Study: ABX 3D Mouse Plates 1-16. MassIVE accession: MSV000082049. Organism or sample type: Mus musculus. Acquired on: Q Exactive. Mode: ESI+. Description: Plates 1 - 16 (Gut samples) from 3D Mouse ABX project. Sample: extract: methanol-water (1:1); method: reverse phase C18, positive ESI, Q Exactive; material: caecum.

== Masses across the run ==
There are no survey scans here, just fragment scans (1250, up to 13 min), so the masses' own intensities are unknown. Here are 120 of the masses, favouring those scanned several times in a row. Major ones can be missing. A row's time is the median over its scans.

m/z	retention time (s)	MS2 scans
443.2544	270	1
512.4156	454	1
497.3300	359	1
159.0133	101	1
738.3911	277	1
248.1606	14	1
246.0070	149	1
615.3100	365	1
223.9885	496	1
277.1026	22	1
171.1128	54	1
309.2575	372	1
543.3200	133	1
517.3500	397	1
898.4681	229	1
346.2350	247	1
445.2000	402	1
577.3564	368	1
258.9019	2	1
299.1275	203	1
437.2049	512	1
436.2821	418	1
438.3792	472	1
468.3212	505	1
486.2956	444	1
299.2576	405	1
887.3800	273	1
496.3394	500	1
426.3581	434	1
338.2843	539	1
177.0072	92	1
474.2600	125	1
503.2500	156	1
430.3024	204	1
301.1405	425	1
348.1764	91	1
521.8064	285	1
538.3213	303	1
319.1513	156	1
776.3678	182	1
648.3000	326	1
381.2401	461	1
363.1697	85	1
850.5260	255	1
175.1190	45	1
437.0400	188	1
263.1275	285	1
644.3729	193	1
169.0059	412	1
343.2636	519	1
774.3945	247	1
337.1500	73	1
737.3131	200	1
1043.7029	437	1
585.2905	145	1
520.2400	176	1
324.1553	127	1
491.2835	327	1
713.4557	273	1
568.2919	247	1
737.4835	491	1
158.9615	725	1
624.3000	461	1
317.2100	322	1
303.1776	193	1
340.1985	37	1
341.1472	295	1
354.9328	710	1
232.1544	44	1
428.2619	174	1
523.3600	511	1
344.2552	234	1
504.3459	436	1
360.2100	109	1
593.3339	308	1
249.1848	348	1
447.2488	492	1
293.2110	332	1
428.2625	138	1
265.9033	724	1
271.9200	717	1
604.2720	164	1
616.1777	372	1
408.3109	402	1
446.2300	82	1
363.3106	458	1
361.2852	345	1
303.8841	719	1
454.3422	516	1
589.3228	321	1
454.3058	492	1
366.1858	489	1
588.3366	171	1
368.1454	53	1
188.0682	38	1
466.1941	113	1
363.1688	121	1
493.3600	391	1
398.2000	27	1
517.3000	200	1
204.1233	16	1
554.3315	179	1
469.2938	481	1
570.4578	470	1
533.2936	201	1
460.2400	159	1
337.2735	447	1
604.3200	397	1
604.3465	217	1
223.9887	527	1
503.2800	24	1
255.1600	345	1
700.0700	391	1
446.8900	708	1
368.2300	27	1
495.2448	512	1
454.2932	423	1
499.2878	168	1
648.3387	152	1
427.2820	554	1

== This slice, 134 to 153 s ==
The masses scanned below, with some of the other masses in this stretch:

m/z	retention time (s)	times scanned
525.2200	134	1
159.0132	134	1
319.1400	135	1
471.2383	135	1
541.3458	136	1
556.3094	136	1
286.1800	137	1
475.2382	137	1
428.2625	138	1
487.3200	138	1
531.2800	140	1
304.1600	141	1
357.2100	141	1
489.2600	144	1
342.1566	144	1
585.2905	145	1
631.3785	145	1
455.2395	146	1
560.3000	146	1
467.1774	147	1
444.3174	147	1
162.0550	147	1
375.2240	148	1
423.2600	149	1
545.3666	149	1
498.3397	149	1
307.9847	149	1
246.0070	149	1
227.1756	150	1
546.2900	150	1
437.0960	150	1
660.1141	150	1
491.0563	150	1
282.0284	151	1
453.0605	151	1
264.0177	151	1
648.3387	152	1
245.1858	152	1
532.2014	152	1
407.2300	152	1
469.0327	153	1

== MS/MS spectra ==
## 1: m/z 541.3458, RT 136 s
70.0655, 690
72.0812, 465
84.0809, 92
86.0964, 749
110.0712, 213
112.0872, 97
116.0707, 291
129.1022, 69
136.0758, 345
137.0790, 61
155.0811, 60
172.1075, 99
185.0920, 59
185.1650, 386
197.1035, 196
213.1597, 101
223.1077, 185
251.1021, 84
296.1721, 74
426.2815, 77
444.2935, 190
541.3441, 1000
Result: Ion C24H45N8O6+, likely [M+H]+ of C24H44N8O6; structure open.
Peak formulas, by exact mass: m/z 70.0655 C4H8N+ | m/z 72.0812 C4H10N+ | m/z 84.0809 C5H10N+ | m/z 86.0964 C5H12N+ | m/z 110.0712 C5H8N3+ | m/z 112.0872 C5H10N3+ | m/z 116.0707 C5H10NO2+ | m/z 136.0758 C8H10NO+ | m/z 155.0811 C7H11N2O2+ | m/z 172.1075 C7H14N3O2+ | m/z 185.0920 C8H13N2O3+ | m/z 185.1650 C10H21N2O+ | m/z 197.1035 C8H13N4O2+ | m/z 213.1597 C11H21N2O2+ | m/z 223.1077 C11H15N2O3+ | m/z 251.1021 C12H15N2O4+ | m/z 296.1721 C13H22N5O3+ | m/z 426.2815 C19H36N7O4+ | m/z 444.2935 C19H38N7O5+ loss of C5H7NO | m/z 541.3441 C24H45N8O6+ (precursor)

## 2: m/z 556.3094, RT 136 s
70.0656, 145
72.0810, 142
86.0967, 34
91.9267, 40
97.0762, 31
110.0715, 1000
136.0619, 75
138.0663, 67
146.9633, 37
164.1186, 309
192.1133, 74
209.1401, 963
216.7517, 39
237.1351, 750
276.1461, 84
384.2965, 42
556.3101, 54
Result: Ion C24H42N7O8+, likely [M+H]+ of C24H41N7O8; structure open. A better scan would help confirm this.
Peak formulas, by exact mass: m/z 70.0656 C4H8N+ | m/z 72.0810 C4H10N+ | m/z 110.0715 C5H8N3+ | m/z 136.0619 C5H6N5+ | m/z 138.0663 C6H8N3O+ | m/z 164.1186 C9H14N3+ | m/z 192.1133 C10H14N3O+ | m/z 209.1401 C10H17N4O+ | m/z 237.1351 C11H17N4O2+ | m/z 276.1461 C13H18N5O2+ | m/z 384.2965 C19H38N5O3+ | m/z 556.3101 C24H42N7O8+ (precursor)

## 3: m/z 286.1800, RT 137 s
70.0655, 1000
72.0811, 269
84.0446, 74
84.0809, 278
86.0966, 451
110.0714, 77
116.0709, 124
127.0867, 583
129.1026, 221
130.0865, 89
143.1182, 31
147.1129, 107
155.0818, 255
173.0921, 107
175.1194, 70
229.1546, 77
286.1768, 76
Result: By mass alone: 130.0865 C6H12NO2+, 116.0709 C5H10NO2+, 110.0714 C5H8N3+, 86.0966 C5H12N+, 84.0809 C5H10N+, 84.0446 C4H6NO+, 72.0811 C4H10N+, 70.0655 C4H8N+.

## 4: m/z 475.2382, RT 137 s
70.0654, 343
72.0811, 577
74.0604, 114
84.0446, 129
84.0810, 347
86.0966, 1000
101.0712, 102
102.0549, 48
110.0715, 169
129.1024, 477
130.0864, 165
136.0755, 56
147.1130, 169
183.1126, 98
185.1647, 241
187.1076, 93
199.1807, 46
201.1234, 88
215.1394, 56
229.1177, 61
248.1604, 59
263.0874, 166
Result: Ion C20H35N4O9+, likely [M+H]+ of C20H34N4O9; structure open.
Peak formulas, by exact mass: m/z 70.0654 C4H8N+ | m/z 72.0811 C4H10N+ | m/z 74.0604 C3H8NO+ | m/z 84.0446 C4H6NO+ | m/z 84.0810 C5H10N+ | m/z 86.0966 C5H12N+ | m/z 101.0712 C4H9N2O+ | m/z 102.0549 C4H8NO2+ | m/z 110.0715 C5H8N3+ | m/z 130.0864 C6H12NO2+ | m/z 136.0755 C8H10NO+ | m/z 147.1130 C6H15N2O2+ | m/z 183.1126 C9H15N2O2+ | m/z 185.1647 C10H21N2O+ | m/z 187.1076 C8H15N2O3+ | m/z 199.1807 C11H23N2O+ | m/z 201.1234 C9H17N2O3+ | m/z 215.1394 C10H19N2O3+ | m/z 229.1177 C10H17N2O4+ | m/z 248.1604 C10H22N3O4+ | m/z 263.0874 C9H15N2O7+

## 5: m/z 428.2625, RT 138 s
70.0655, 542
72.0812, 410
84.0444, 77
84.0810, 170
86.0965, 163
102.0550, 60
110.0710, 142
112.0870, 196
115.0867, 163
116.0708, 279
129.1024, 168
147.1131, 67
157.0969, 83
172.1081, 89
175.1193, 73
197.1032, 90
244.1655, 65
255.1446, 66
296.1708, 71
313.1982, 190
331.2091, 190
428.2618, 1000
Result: Ion C18H34N7O5+, likely [M+H]+ of C18H33N7O5; structure open.
Chance of each structure for C18H33N7O5 [M+H]+: CC(C)C(N)C(=O)NCC(=O)NC(CCCNC(=N)N)C(=O)N1CCCC1C(=O)O (in silico), p=0.10 | other, p=0.90
Peak formulas, by exact mass: m/z 70.0655 C4H8N+ | m/z 72.0812 C4H10N+ | m/z 84.0444 C4H6NO+ | m/z 84.0810 C5H10N+ | m/z 86.0965 C5H12N+ | m/z 102.0550 C4H8NO2+ | m/z 110.0710 C5H8N3+ | m/z 112.0870 C5H10N3+ | m/z 115.0867 C5H11N2O+ | m/z 116.0708 C5H10NO2+ | m/z 147.1131 C6H15N2O2+ | m/z 157.0969 C7H13N2O2+ | m/z 172.1081 C7H14N3O2+ | m/z 175.1193 C6H15N4O2+ | m/z 197.1032 C8H13N4O2+ | m/z 244.1655 C11H22N3O3+ | m/z 255.1446 C11H19N4O3+ | m/z 313.1982 C13H25N6O3+ | m/z 331.2091 C13H27N6O4+ loss of C5H7NO | m/z 428.2618 C18H34N7O5+ (precursor)

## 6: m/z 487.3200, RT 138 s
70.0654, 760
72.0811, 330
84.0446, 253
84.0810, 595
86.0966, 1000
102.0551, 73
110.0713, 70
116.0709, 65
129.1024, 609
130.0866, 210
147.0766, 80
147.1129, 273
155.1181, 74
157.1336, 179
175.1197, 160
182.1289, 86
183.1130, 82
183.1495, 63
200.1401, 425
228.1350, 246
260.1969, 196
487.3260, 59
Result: By mass alone: 157.1336 C8H17N2O+, 155.1181 C8H15N2O+, 147.1129 C6H15N2O2+, 147.0766 C5H11N2O3+, 130.0866 C6H12NO2+, 116.0709 C5H10NO2+, 110.0713 C5H8N3+, 102.0551 C4H8NO2+, 86.0966 C5H12N+, 84.0810 C5H10N+, 84.0446 C4H6NO+, 72.0811 C4H10N+, 70.0654 C4H8N+.

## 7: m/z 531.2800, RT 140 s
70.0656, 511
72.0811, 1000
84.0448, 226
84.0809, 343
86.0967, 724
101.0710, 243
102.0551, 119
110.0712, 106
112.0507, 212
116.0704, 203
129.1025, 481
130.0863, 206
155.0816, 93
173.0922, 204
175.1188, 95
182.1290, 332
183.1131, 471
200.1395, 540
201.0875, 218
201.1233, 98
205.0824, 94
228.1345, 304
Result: Best ion formula, uncertain: C25H40N4NaO7+. This ion alone may not settle the call.
Peak formulas, by exact mass: m/z 70.0656 C4H8N+ | m/z 72.0811 C4H10N+ | m/z 84.0448 C4H6NO+ | m/z 84.0809 C5H10N+ | m/z 86.0967 C5H12N+ | m/z 101.0710 C4H9N2O+ | m/z 102.0551 C4H8NO2+ | m/z 110.0712 C5H8N3+ | m/z 112.0507 C4H6N3O+ | m/z 116.0704 C5H10NO2+ | m/z 130.0863 C6H12NO2+ | m/z 155.0816 C7H11N2O2+ | m/z 173.0922 C7H13N2O3+ | m/z 175.1188 C6H15N4O2+ | m/z 182.1290 C9H16N3O+ | m/z 183.1131 C9H15N2O2+ | m/z 200.1395 C9H18N3O2+ | m/z 201.0875 C8H13N2O4+ | m/z 201.1233 C9H17N2O3+ | m/z 205.0824 C7H13N2O5+ | m/z 228.1345 C10H18N3O3+

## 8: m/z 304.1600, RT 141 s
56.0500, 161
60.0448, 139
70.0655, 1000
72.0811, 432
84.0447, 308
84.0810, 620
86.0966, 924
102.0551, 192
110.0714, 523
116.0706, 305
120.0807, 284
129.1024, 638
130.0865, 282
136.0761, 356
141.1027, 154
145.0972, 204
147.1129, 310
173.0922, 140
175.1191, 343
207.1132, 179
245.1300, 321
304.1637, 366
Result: Ion C11H22N5O5+, likely [M+H]+ of C11H21N5O5; structure open.
Peak formulas, by exact mass: m/z 56.0500 C3H6N+ | m/z 60.0448 C2H6NO+ | m/z 70.0655 C4H8N+ | m/z 72.0811 C4H10N+ | m/z 84.0447 C4H6NO+ | m/z 84.0810 C5H10N+ | m/z 86.0966 C5H12N+ | m/z 102.0551 C4H8NO2+ | m/z 110.0714 C5H8N3+ | m/z 116.0706 C5H10NO2+ | m/z 120.0807 C8H10N+ | m/z 130.0865 C6H12NO2+ | m/z 136.0761 C8H10NO+ | m/z 141.1027 C7H13N2O+ | m/z 145.0972 C6H13N2O2+ | m/z 147.1129 C6H15N2O2+ | m/z 173.0922 C7H13N2O3+ | m/z 175.1191 C6H15N4O2+ | m/z 304.1637 C11H22N5O5+ (precursor)

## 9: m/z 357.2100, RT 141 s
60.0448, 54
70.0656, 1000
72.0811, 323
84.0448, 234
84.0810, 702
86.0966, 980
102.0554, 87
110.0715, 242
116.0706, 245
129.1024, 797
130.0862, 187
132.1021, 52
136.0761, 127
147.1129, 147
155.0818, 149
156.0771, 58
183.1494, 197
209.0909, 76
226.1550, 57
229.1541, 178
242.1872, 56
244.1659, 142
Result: By mass alone: 156.0771 C6H10N3O2+, 155.0818 C7H11N2O2+, 147.1129 C6H15N2O2+, 136.0761 C8H10NO+, 132.1021 C6H14NO2+, 130.0862 C6H12NO2+, 116.0706 C5H10NO2+, 110.0715 C5H8N3+, 102.0554 C4H8NO2+, 86.0966 C5H12N+, 84.0810 C5H10N+, 84.0448 C4H6NO+, 72.0811 C4H10N+, 70.0656 C4H8N+, 60.0448 C2H6NO+.

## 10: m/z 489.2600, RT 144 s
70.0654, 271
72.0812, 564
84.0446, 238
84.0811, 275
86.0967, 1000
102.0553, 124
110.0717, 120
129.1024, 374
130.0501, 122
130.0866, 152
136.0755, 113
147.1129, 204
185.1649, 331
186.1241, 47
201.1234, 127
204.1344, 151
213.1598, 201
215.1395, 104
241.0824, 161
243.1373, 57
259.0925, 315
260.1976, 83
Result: By mass alone: 147.1129 C6H15N2O2+, 136.0755 C8H10NO+, 130.0866 C6H12NO2+, 130.0501 C5H8NO3+, 110.0717 C5H8N3+, 102.0553 C4H8NO2+, 86.0967 C5H12N+, 84.0811 C5H10N+, 84.0446 C4H6NO+, 72.0812 C4H10N+, 70.0654 C4H8N+.

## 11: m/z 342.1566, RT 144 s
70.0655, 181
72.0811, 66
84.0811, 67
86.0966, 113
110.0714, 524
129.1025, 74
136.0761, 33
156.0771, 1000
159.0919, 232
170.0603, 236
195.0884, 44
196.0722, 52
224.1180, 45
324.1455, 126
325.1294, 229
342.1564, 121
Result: The ion is C17H20N5O3+.
Peak formulas, by exact mass: m/z 70.0655 C4H8N+ | m/z 72.0811 C4H10N+ | m/z 84.0811 C5H10N+ | m/z 86.0966 C5H12N+ | m/z 110.0714 C5H8N3+ | m/z 156.0771 C6H10N3O2+ | m/z 159.0919 C10H11N2+ | m/z 170.0603 C11H8NO+ | m/z 195.0884 C8H11N4O2+ | m/z 196.0722 C8H10N3O3+ | m/z 224.1180 C14H14N3+ | m/z 324.1455 C17H18N5O2+ loss of H2O | m/z 325.1294 C17H17N4O3+ loss of NH3 | m/z 342.1564 C17H20N5O3+ (precursor)

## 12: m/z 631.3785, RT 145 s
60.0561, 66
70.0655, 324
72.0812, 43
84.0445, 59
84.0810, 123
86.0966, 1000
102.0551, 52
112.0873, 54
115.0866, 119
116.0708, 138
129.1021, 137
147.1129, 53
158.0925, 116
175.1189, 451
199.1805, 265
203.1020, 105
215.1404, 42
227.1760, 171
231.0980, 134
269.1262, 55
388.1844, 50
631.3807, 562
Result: Ion C27H51N8O9+, likely [M+H]+ of C27H50N8O9; structure open.
Peak formulas, by exact mass: m/z 70.0655 C4H8N+ | m/z 72.0812 C4H10N+ | m/z 84.0445 C4H6NO+ | m/z 84.0810 C5H10N+ | m/z 86.0966 C5H12N+ | m/z 102.0551 C4H8NO2+ | m/z 112.0873 C5H10N3+ | m/z 115.0866 C5H11N2O+ | m/z 116.0708 C5H10NO2+ | m/z 147.1129 C6H15N2O2+ | m/z 158.0925 C6H12N3O2+ | m/z 175.1189 C6H15N4O2+ | m/z 199.1805 C11H23N2O+ | m/z 227.1760 C12H23N2O2+ | m/z 231.0980 C9H15N2O5+ | m/z 269.1262 C12H13N8+ | m/z 631.3807 C27H51N8O9+ (precursor)

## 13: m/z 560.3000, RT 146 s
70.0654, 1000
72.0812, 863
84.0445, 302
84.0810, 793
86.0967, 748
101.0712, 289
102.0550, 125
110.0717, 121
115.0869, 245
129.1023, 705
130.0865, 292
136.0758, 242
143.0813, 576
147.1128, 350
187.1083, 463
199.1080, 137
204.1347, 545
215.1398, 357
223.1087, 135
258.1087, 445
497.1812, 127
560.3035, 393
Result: Formula candidates: C26H46N3O8S+ 0.63. The first would be C26H45N3O8S as [M+H]+. Assuming C26H46N3O8S+: assigned ions: 258.1087 C10H16N3O5+, 223.1087 C11H15N2O3+, 215.1398 C10H19N2O3+, 204.1347 C8H18N3O3+, 199.1080 C9H15N2O3+, 187.1083 C8H15N2O3+, 147.1128 C6H15N2O2+, 143.0813 C6H11N2O2+, 136.0758 C8H10NO+, 130.0865 C6H12NO2+, 115.0869 C5H11N2O+, 110.0717 C5H8N3+, 102.0550 C4H8NO2+, 101.0712 C4H9N2O+, 86.0967 C5H12N+, 84.0810 C5H10N+, 84.0445 C4H6NO+, 72.0812 C4H10N+, 70.0654 C4H8N+.

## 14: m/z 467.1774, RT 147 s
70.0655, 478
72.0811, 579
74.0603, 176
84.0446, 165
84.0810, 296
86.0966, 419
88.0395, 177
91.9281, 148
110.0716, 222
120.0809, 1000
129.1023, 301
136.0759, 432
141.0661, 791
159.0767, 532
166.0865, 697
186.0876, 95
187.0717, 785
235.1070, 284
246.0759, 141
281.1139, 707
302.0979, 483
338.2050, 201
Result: Ion C20H27N4O9+, likely [M+H]+ of C20H26N4O9; structure open. Likely class: Polypeptides.
Chance of each structure for C20H26N4O9 [M+H]+: CC(N)C(=O)NC(CC(=O)O)C(=O)NC(CC(=O)O)C(=O)NC(Cc1ccccc1)C(=O)O (in silico), p=0.19 | other, p=0.81
Peak formulas, by exact mass: m/z 70.0655 C4H8N+ | m/z 72.0811 C4H10N+ | m/z 74.0603 C3H8NO+ | m/z 84.0446 C4H6NO+ | m/z 84.0810 C5H10N+ | m/z 86.0966 C5H12N+ | m/z 88.0395 C3H6NO2+ | m/z 110.0716 C5H8N3+ | m/z 120.0809 C8H10N+ | m/z 136.0759 C8H10NO+ | m/z 141.0661 C6H9N2O2+ | m/z 159.0767 C6H11N2O3+ | m/z 166.0865 C9H12NO2+ | m/z 186.0876 C7H12N3O3+ | m/z 187.0717 C7H11N2O4+ | m/z 246.0759 C13H12NO4+ | m/z 281.1139 C13H17N2O5+ | m/z 302.0979 C11H16N3O7+

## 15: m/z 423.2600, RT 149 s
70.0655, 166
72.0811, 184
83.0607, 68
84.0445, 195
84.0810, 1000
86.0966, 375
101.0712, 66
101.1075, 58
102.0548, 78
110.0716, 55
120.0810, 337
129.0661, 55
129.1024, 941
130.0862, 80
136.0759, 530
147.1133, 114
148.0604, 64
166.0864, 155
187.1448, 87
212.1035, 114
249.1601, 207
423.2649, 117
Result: Formula candidates: C21H35N4O5+ 0.66. The first would be C21H34N4O5 as [M+H]+. Assuming C21H35N4O5+: assigned ions: 249.1601 C14H21N2O2+, 212.1035 C9H14N3O3+, 187.1448 C9H19N2O2+, 166.0864 C9H12NO2+, 148.0604 C5H10NO4+, 147.1133 C6H15N2O2+, 136.0759 C8H10NO+, 130.0862 C6H12NO2+, 129.0661 C5H9N2O2+, 120.0810 C8H10N+, 110.0716 C5H8N3+, 102.0548 C4H8NO2+, 101.1075 C5H13N2+, 101.0712 C4H9N2O+, 86.0966 C5H12N+, 84.0810 C5H10N+, 84.0445 C4H6NO+, 83.0607 C4H7N2+, 72.0811 C4H10N+, 70.0655 C4H8N+.

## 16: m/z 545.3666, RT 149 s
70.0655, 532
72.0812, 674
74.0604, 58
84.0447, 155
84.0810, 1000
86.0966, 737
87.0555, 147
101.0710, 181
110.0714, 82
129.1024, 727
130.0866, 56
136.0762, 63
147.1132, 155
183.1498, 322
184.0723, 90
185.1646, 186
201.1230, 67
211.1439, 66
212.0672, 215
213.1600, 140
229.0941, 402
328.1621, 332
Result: Ion C25H49N6O7+, likely [M+H]+ of C25H48N6O7; structure open.
Chance of each structure for C25H48N6O7 [M+H]+: CCC(C)C(NC(=O)C(NC(=O)C(NC(=O)C(N)CCCCN)C(C)C)C(C)C)C(=O)NC(CO)C(=O)O (in silico), p=0.09 | CC(C)CC(NC(=O)C(NC(=O)C(NC(=O)C(N)CCCCN)C(C)C)C(C)C)C(=O)NC(CO)C(=O)O (in silico), p=0.03 | other, p=0.88
Peak formulas, by exact mass: m/z 70.0655 C4H8N+ | m/z 72.0812 C4H10N+ | m/z 74.0604 C3H8NO+ | m/z 84.0447 C4H6NO+ | m/z 84.0810 C5H10N+ | m/z 86.0966 C5H12N+ | m/z 87.0555 C3H7N2O+ | m/z 101.0710 C4H9N2O+ | m/z 110.0714 C5H8N3+ | m/z 130.0866 C6H12NO2+ | m/z 136.0762 C8H10NO+ | m/z 147.1132 C6H15N2O2+ | m/z 183.1498 C10H19N2O+ | m/z 185.1646 C10H21N2O+ | m/z 201.1230 C9H17N2O3+ | m/z 211.1439 C11H19N2O2+ | m/z 212.0672 C8H10N3O4+ | m/z 213.1600 C11H21N2O2+ | m/z 229.0941 C8H13N4O4+ | m/z 328.1621 C13H22N5O5+

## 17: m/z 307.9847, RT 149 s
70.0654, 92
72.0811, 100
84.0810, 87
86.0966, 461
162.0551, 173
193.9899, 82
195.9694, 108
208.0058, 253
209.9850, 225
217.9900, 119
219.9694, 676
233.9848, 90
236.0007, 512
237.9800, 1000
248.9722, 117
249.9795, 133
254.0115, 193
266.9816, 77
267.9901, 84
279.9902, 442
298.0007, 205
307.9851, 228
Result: Reads as iron adduct ion (FeC11H10NO6+).

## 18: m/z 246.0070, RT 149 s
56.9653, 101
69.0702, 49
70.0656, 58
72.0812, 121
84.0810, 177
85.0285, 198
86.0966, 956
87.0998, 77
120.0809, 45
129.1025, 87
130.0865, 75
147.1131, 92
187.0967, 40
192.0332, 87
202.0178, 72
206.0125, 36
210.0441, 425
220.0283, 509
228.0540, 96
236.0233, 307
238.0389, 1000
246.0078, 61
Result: By mass alone: 85.0285 C4H5O2+.

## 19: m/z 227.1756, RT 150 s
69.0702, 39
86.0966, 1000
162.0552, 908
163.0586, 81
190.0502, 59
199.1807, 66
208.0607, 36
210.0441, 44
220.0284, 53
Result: Best ion formula, uncertain: C12H23N2O2+.
Chance of each structure: Cyclo(L-leucyl-leucyl), CC(C)CC1NC(=O)C(CC(C)C)NC1=O as [M+H]+, p=0.07 | Leucylleucine, CC(C)CC(N)C(=O)NC(CC(C)C)C(=O)O as [M+H-H2O]+, p=0.05 | other, p=0.88
Peak formulas, by exact mass: m/z 86.0966 C5H12N+ | m/z 199.1807 C11H23N2O+ loss of CO

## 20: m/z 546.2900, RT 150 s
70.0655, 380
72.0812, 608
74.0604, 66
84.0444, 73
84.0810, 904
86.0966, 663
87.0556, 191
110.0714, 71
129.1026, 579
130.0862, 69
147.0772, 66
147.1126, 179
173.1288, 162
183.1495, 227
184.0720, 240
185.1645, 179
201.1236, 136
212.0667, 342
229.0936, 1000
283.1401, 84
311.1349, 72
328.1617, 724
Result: Ion C22H40N7O9+, likely [M+H]+ of C22H39N7O9; structure open.
Peak formulas, by exact mass: m/z 70.0655 C4H8N+ | m/z 72.0812 C4H10N+ | m/z 74.0604 C3H8NO+ | m/z 84.0444 C4H6NO+ | m/z 84.0810 C5H10N+ | m/z 86.0966 C5H12N+ | m/z 87.0556 C3H7N2O+ | m/z 110.0714 C5H8N3+ | m/z 130.0862 C6H12NO2+ | m/z 147.0772 C5H11N2O3+ | m/z 147.1126 C6H15N2O2+ | m/z 173.1288 C8H17N2O2+ | m/z 183.1495 C10H19N2O+ | m/z 185.1645 C10H21N2O+ | m/z 201.1236 C9H17N2O3+ | m/z 212.0667 C8H10N3O4+ | m/z 229.0936 C8H13N4O4+

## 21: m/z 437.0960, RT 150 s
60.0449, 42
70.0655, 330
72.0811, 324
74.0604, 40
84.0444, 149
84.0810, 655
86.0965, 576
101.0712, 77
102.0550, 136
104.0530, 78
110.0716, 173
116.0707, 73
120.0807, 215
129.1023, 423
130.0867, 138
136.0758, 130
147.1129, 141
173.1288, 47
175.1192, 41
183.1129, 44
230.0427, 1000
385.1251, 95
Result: Formula candidates: C15H22N2O11P+ 0.51; C20H18N2NaO8+ 0.15. The first would be C15H21N2O11P as [M+H]+. Assuming C15H22N2O11P+: assigned ions: 230.0427 C5H13NO7P+, 183.1129 C9H15N2O2+, 173.1288 C8H17N2O2+, 147.1129 C6H15N2O2+, 136.0758 C8H10NO+, 130.0867 C6H12NO2+, 120.0807 C8H10N+, 116.0707 C5H10NO2+, 102.0550 C4H8NO2+, 101.0712 C4H9N2O+, 86.0965 C5H12N+, 84.0810 C5H10N+, 84.0444 C4H6NO+, 72.0811 C4H10N+, 70.0655 C4H8N+, 60.0449 C2H6NO+.

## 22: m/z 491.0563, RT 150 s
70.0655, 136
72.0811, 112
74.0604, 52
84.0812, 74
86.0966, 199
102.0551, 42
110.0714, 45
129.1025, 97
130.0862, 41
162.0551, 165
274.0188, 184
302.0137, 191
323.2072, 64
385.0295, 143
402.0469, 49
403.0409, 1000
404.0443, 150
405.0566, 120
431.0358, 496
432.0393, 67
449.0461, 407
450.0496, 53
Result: Precursor loses C2H2O to 449.0461, C2H4O2 to 431.0358, C3H2O3 to 405.0566. By mass alone: 86.0966 C5H12N+, 84.0812 C5H10N+, 74.0604 C3H8NO+, 72.0811 C4H10N+, 70.0655 C4H8N+.

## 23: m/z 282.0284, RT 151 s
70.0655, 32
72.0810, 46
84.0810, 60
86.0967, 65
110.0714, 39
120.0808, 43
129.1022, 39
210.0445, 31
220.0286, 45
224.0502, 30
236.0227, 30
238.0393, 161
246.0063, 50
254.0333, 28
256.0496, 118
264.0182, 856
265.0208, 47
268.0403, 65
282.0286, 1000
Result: Reads as metal adduct ion.

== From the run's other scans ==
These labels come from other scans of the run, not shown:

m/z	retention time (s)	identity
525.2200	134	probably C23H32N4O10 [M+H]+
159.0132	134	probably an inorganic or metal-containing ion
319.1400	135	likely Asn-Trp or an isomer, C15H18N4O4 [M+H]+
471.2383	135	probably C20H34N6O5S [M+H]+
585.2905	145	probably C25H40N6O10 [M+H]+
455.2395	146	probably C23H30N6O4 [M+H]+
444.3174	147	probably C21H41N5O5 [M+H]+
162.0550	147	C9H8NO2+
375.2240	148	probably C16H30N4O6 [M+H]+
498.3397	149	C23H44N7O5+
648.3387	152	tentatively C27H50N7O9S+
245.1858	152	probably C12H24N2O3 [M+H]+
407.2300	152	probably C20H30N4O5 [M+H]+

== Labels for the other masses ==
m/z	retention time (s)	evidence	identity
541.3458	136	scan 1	probably C24H44N8O6 [M+H]+
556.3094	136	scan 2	probably C24H41N7O8 [M+H]+
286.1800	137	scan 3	unassigned
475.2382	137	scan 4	probably C20H34N4O9 [M+H]+
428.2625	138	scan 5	probably C18H33N7O5 [M+H]+
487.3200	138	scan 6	unassigned
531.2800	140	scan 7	tentatively C25H40N4NaO7+
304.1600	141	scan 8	probably C11H21N5O5 [M+H]+
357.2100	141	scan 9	unassigned
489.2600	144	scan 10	unassigned
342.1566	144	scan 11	C17H20N5O3+
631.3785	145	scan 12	probably C27H50N8O9 [M+H]+
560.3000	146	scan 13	unassigned
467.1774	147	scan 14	probably C20H26N4O9 [M+H]+
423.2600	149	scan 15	unassigned
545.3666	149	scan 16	probably C25H48N6O7 [M+H]+
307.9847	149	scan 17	probably an iron adduct ion
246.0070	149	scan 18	unassigned
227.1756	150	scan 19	tentatively C12H23N2O2+
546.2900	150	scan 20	probably C22H39N7O9 [M+H]+
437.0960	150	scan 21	unassigned
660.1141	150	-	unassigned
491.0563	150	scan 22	unassigned
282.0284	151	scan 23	probably a metal adduct ion
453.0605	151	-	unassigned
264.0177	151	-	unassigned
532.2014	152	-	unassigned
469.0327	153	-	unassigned